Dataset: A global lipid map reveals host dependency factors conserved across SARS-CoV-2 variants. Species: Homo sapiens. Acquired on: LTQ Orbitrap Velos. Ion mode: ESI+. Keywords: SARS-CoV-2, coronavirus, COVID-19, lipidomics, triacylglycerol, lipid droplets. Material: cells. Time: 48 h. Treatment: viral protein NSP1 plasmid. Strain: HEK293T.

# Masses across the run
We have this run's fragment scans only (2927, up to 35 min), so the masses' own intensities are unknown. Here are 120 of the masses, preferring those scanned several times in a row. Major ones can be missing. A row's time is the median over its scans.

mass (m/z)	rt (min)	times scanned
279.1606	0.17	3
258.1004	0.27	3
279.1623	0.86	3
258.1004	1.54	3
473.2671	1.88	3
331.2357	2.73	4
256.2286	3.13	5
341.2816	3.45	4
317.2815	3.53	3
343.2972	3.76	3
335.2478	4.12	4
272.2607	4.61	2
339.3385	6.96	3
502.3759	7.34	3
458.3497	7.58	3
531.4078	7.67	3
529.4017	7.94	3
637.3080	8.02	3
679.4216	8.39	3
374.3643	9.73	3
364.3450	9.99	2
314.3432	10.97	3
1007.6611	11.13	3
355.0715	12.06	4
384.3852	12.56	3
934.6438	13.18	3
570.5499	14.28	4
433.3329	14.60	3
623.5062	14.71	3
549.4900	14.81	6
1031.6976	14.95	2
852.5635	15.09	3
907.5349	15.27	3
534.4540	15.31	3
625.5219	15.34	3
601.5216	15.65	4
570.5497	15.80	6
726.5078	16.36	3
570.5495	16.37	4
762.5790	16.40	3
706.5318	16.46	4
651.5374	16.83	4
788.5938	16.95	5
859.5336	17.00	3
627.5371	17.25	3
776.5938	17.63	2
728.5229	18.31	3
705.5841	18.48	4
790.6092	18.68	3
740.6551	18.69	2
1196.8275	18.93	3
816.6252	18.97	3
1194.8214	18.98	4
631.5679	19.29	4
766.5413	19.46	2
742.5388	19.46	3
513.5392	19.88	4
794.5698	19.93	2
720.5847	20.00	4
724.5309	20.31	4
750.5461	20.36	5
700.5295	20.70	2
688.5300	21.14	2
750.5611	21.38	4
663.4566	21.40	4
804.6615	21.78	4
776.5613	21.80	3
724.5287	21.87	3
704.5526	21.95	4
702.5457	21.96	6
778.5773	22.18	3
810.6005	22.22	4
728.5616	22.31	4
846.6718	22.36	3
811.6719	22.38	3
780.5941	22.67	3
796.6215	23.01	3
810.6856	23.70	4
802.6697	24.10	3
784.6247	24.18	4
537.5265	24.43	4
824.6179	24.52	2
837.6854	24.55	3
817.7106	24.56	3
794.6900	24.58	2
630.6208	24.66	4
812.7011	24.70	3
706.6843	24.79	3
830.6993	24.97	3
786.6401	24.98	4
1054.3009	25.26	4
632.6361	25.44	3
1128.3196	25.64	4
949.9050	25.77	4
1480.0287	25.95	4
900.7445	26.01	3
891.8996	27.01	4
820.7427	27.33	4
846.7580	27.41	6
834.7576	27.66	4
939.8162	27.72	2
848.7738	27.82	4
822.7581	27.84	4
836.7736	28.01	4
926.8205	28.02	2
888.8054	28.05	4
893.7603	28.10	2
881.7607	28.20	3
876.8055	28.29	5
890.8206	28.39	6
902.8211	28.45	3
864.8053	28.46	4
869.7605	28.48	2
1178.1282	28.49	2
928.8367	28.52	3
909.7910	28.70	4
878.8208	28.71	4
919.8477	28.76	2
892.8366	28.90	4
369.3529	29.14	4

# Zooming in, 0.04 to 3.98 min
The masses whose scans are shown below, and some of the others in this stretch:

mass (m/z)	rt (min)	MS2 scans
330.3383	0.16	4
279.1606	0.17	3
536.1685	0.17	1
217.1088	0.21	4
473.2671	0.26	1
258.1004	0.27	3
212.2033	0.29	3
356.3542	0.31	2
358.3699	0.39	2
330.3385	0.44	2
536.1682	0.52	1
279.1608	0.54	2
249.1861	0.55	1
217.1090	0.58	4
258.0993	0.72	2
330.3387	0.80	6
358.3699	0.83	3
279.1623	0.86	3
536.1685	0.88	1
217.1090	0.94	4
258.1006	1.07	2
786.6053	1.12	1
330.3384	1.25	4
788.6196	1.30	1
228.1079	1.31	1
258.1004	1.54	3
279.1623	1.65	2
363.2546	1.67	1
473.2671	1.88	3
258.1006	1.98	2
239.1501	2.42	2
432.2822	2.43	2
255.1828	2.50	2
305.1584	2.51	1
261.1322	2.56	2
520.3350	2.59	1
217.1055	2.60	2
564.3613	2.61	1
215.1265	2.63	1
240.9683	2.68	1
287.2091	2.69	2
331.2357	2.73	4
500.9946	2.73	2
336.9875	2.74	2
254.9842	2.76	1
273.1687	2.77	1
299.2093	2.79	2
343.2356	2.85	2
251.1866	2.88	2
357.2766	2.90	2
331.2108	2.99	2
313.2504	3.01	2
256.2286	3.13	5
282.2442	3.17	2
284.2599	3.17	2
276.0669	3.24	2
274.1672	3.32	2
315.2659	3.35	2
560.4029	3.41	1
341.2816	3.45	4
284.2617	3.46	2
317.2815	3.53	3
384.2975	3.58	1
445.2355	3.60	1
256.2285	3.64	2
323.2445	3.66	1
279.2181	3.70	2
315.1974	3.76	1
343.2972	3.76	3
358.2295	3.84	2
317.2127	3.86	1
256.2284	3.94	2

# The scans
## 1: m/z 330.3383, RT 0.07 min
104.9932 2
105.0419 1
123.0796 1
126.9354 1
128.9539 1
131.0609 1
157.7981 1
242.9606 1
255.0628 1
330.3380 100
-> Best ion formula, uncertain: C20H44NO2+.

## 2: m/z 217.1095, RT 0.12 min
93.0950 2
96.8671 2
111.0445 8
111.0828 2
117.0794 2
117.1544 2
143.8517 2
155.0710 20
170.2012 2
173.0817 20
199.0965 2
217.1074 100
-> Low-mass fragments fit 173.0817 C8H13O4+, 155.0710 C8H11O3+, 111.0445 C6H7O2+.

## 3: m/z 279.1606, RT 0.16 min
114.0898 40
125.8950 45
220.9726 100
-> Best ion formula, uncertain: C16H23O4+. A better scan would help confirm this.

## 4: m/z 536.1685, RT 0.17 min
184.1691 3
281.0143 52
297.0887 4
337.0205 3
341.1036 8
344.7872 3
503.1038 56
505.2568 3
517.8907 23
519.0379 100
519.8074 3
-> Likely siloxane background ion. A better scan would help confirm this. Confidence 0.92.

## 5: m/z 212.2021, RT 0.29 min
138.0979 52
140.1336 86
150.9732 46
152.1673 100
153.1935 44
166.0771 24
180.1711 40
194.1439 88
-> Best ion formula, uncertain: C13H26NO+. Much of the strong signal is not assigned to this ion.

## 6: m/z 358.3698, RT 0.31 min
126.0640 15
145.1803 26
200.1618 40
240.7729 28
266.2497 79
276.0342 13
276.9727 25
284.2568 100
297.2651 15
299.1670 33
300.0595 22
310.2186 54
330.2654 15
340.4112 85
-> Best ion formula, uncertain: C22H48NO2+. Much of the strong signal is not assigned to this ion.

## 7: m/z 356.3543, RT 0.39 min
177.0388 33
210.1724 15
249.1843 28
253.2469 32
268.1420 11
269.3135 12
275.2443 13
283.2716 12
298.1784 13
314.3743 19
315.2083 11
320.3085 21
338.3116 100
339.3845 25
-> Best ion formula, uncertain: C22H46NO2+. Much of the strong signal is not assigned to this ion.

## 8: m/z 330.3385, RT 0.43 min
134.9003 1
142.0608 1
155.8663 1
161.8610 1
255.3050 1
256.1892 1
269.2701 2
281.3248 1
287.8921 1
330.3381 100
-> Best ion formula, uncertain: C20H44NO2+.

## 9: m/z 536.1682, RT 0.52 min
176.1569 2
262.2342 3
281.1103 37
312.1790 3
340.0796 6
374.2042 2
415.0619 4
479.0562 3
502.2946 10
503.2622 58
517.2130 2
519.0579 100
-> Likely siloxane background ion. A better scan would help confirm this. Confidence 0.93.

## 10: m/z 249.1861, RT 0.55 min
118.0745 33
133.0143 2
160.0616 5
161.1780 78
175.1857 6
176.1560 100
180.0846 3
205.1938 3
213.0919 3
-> Likely formula C16H24O2 ([M+H]+, ion C16H25O2+). Much of the strong signal is not assigned to this ion.

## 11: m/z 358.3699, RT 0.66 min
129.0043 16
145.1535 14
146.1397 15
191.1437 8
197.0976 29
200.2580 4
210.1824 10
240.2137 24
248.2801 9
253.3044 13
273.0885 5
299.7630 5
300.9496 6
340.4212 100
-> Best ion formula, uncertain: C22H48NO2+. A better scan would help confirm this. Much of the strong signal is not assigned to this ion.

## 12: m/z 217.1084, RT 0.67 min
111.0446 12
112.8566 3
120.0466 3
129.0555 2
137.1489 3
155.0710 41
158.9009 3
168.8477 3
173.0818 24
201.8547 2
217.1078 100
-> Candidate ion formulas, none certain: C10H17O5+, score 0.52. Top candidate: [M+H]+ of C10H16O5. Under C10H17O5+: fragments: 173.0818 C8H13O4+, 155.0710 C8H11O3+, 129.0555 C6H9O3+, 111.0446 C6H7O2+.

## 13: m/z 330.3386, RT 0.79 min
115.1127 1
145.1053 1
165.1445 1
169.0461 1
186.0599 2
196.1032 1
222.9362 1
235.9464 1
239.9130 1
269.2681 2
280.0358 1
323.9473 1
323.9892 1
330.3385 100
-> Best ion formula, uncertain: C20H44NO2+. A better scan would help confirm this.

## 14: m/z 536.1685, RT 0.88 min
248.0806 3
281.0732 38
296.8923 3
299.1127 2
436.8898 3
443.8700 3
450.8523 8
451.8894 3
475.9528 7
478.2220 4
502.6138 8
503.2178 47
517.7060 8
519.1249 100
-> Likely siloxane background ion. A better scan would help confirm this. Confidence 0.93.

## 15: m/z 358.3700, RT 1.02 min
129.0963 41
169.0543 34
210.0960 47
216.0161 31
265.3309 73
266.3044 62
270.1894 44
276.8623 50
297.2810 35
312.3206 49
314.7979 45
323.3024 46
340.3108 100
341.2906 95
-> Best ion formula, uncertain: C22H48NO2+. Much of the strong signal is not assigned to this ion.

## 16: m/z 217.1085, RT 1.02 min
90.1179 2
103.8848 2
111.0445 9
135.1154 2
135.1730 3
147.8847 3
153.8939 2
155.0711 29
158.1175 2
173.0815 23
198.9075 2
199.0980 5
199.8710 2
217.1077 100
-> Losses from the precursor: H2O to 199.0980. Candidate ion formulas, none certain: C10H17O5+, score 0.84. Top candidate: [M+H]+ of C10H16O5. Under C10H17O5+: assigned product ions: 199.0980 C10H15O4+, 173.0815 C8H13O4+, 155.0711 C8H11O3+, 111.0445 C6H7O2+.

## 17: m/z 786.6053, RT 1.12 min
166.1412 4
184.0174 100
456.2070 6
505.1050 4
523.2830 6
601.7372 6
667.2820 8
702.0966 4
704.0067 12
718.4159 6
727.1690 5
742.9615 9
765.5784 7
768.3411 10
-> Best ion formula, uncertain: C44H85NO8P+. A better scan would help confirm this. Confidence 0.74.
Peak assignments:
m/z 184.0174 C7H7NO3P+

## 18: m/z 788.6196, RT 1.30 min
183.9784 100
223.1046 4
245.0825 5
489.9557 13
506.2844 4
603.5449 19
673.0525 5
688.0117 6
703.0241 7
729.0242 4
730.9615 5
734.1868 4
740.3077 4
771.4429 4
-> Tentatively the lipid PA 41:2 (C44H83O8P, [M+NH4]+). Confidence 0.58.
Peak assignments:
m/z 245.0825 C14H13O4+

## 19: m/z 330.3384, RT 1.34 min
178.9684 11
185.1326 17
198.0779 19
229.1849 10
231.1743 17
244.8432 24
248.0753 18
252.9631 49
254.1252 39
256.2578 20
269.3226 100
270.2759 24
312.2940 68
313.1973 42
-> Ion formula C20H44NO2+; adduct and structure open. Much of the strong signal is not assigned to this ion.

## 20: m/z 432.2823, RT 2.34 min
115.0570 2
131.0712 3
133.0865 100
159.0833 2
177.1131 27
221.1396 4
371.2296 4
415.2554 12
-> C18H38O10, seen as [M+NH4]+; assigned to Nonaethylene glycol, OCCOCCOCCOCCOCCOCCOCCOCCOCCO. Confidence 0.92.
Possible structures for C18H38O10 [M+NH4]+ (probability):
Nonaethylene glycol, OCCOCCOCCOCCOCCOCCOCCOCCOCCO, p=0.92
other, p=0.08
Peak assignments:
m/z 415.2554 C18H39O10+ loss of NH3
m/z 221.1396 C10H21O5+
m/z 177.1131 C8H17O4+
m/z 133.0865 C6H13O3+

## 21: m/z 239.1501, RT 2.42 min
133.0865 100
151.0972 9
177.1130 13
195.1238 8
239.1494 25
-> C10H22O6, seen as [M+H]+; assigned to pentaethylene glycol, OCCOCCOCCOCCOCCO. Confidence 0.93.
Possible structures for C10H22O6 [M+H]+ (probability):
pentaethylene glycol, OCCOCCOCCOCCOCCO, p=0.93
other, p=0.07
Peak assignments:
m/z 239.1494 precursor
m/z 195.1238 C8H19O5+ loss of C2H4O
m/z 177.1130 C8H17O4+ loss of C2H6O2
m/z 151.0972 C6H15O4+ loss of C4H8O2
m/z 133.0865 C6H13O3+

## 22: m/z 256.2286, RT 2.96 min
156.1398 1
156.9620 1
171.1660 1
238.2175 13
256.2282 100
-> Ion formula C15H30NO2+; adduct and structure open. Confidence 0.98.
Peak assignments:
m/z 256.2282 precursor
m/z 238.2175 C15H28NO+ loss of H2O
m/z 156.1398 C9H18NO+

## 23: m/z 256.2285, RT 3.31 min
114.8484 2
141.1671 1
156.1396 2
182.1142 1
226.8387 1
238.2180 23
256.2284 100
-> Ion formula C15H30NO2+; adduct and structure open. Confidence 0.93.
Peak assignments:
m/z 256.2284 precursor
m/z 238.2180 C15H28NO+ loss of H2O
m/z 156.1396 C9H18NO+

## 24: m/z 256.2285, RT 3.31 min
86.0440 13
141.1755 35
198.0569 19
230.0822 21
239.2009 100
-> Ion formula C15H30NO2+; adduct and structure open. Confidence 0.96.
Peak assignments:
m/z 239.2009 C15H27O2+ loss of NH3

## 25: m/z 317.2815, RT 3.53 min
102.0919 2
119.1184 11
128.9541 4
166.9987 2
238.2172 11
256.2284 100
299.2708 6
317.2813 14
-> Likely formula C17H36N2O3 ([M+H]+, ion C17H37N2O3+). Confidence 0.85.
Possible structures for C17H36N2O3 [M+H]+ (probability):
O=C(CCCCCCCCCCCO)NCCCNCCO (in silico), p=0.08
CCCCCCCCCC(O)CC(=O)NCCCNCCO (in silico), p=0.07
other, p=0.85
Peak assignments:
m/z 317.2813 precursor
m/z 299.2708 C17H35N2O2+ loss of H2O
m/z 256.2284 C15H30NO2+ loss of C2H7NO
m/z 238.2172 C15H28NO+
m/z 119.1184 C5H15N2O+

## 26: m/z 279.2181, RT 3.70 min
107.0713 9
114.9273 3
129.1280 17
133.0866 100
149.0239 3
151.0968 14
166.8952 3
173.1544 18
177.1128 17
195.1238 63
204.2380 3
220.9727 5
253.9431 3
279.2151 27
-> Likely formula C14H30O5 ([M+H]+, ion C14H31O5+). Confidence 0.97. Class: Organooxygen compounds.
Possible structures for C14H30O5 [M+H]+ (probability):
2-[2-[2-(2-hexoxyethoxy)ethoxy]ethoxy]ethanol, CCCCCCOCCOCCOCCOCCO (in silico), p=0.13
2-[2-[2-[2-(3-methylpentoxy)ethoxy]ethoxy]ethoxy]ethanol, CCC(C)CCOCCOCCOCCOCCO, p=0.06
2-[2-[2-[2-(4-methylpentoxy)ethoxy]ethoxy]ethoxy]ethanol, CC(C)CCCOCCOCCOCCOCCO, p=0.03
other, p=0.78
Peak assignments:
m/z 279.2151 precursor
m/z 195.1238 C8H19O5+ loss of C6H12
m/z 177.1128 C8H17O4+
m/z 173.1544 C10H21O2+
m/z 151.0968 C6H15O4+
m/z 133.0866 C6H13O3+
m/z 129.1280 C8H17O+
m/z 107.0713 C4H11O3+

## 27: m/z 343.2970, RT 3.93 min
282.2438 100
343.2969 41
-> Ion formula C19H39N2O3+; adduct and structure open. Confidence 1.00.
Peak assignments:
m/z 343.2969 precursor
m/z 282.2438 C17H32NO2+ loss of C2H7NO

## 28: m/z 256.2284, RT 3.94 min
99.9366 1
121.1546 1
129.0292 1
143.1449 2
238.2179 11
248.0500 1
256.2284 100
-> Ion formula C15H30NO2+; adduct and structure open. Confidence 0.96.
Peak assignments:
m/z 256.2284 precursor
m/z 238.2179 C15H28NO+ loss of H2O

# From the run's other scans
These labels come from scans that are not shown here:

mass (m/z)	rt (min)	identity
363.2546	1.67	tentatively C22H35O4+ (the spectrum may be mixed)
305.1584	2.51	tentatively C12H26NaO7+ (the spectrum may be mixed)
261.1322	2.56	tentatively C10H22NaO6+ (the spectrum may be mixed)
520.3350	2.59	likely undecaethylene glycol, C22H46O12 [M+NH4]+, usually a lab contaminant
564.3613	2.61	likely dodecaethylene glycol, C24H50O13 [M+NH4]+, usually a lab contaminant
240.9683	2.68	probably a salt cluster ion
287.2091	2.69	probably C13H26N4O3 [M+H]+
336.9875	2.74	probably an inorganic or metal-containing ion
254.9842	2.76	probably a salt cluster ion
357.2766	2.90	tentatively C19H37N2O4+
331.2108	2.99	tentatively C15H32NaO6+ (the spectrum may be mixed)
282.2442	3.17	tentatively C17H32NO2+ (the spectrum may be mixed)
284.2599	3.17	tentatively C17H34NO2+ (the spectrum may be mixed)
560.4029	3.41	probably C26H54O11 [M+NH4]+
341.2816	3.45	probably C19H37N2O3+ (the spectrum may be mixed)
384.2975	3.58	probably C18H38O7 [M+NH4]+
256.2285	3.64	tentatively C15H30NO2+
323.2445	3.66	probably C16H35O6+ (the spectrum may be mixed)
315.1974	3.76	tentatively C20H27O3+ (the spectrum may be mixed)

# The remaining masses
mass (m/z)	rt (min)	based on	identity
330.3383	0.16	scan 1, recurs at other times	tentatively C20H44NO2+ (perhaps background, or a peak's tail)
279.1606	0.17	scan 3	tentatively C16H23O4+
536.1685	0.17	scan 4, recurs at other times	probably a siloxane background ion (perhaps background, or a peak's tail)
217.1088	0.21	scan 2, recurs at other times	unknown (perhaps background, or a peak's tail)
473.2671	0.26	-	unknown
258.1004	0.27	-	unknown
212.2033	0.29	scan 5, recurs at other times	tentatively C13H26NO+ (the spectrum may be mixed) (perhaps background, or a peak's tail)
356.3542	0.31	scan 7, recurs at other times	tentatively C22H46NO2+ (the spectrum may be mixed) (perhaps background, or a peak's tail)
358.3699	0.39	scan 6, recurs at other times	tentatively C22H48NO2+ (the spectrum may be mixed) (perhaps background, or a peak's tail)
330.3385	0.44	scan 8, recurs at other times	tentatively C20H44NO2+ (perhaps background, or a peak's tail)
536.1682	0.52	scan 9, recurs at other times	probably a siloxane background ion (perhaps background, or a peak's tail)
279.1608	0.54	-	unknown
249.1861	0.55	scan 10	probably C16H24O2 [M+H]+ (the spectrum may be mixed)
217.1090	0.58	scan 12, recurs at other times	unknown (perhaps background, or a peak's tail)
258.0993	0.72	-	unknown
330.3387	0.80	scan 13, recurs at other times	tentatively C20H44NO2+ (perhaps background, or a peak's tail)
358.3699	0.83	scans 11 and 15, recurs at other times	tentatively C22H48NO2+ (the spectrum may be mixed) (perhaps background, or a peak's tail)
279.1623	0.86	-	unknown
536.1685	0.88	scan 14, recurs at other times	probably a siloxane background ion (perhaps background, or a peak's tail)
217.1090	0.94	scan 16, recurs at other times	unknown (perhaps background, or a peak's tail)
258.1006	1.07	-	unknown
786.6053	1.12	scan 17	tentatively C44H85NO8P+
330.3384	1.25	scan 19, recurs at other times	probably C20H44NO2+ (the spectrum may be mixed) (perhaps background, or a peak's tail)
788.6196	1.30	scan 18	tentatively PA 41:2, C44H83O8P [M+NH4]+
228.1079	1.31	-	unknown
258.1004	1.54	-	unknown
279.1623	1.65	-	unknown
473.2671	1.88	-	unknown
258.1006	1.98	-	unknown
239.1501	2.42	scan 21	pentaethylene glycol, C10H22O6 [M+H]+, usually a lab contaminant
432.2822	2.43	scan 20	Nonaethylene glycol, C18H38O10 [M+NH4]+, usually a lab contaminant
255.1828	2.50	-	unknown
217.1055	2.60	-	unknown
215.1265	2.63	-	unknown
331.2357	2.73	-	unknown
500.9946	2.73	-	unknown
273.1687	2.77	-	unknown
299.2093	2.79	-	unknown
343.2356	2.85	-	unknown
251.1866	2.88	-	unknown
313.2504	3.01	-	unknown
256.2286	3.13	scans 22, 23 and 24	C15H30NO2+
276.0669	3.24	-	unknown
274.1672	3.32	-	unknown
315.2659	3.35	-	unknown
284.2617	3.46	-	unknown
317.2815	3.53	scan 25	probably C17H36N2O3 [M+H]+
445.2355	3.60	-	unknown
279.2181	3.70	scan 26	probably C14H30O5 [M+H]+
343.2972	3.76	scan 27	C19H39N2O3+
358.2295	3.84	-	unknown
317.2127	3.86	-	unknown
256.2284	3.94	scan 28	C15H30NO2+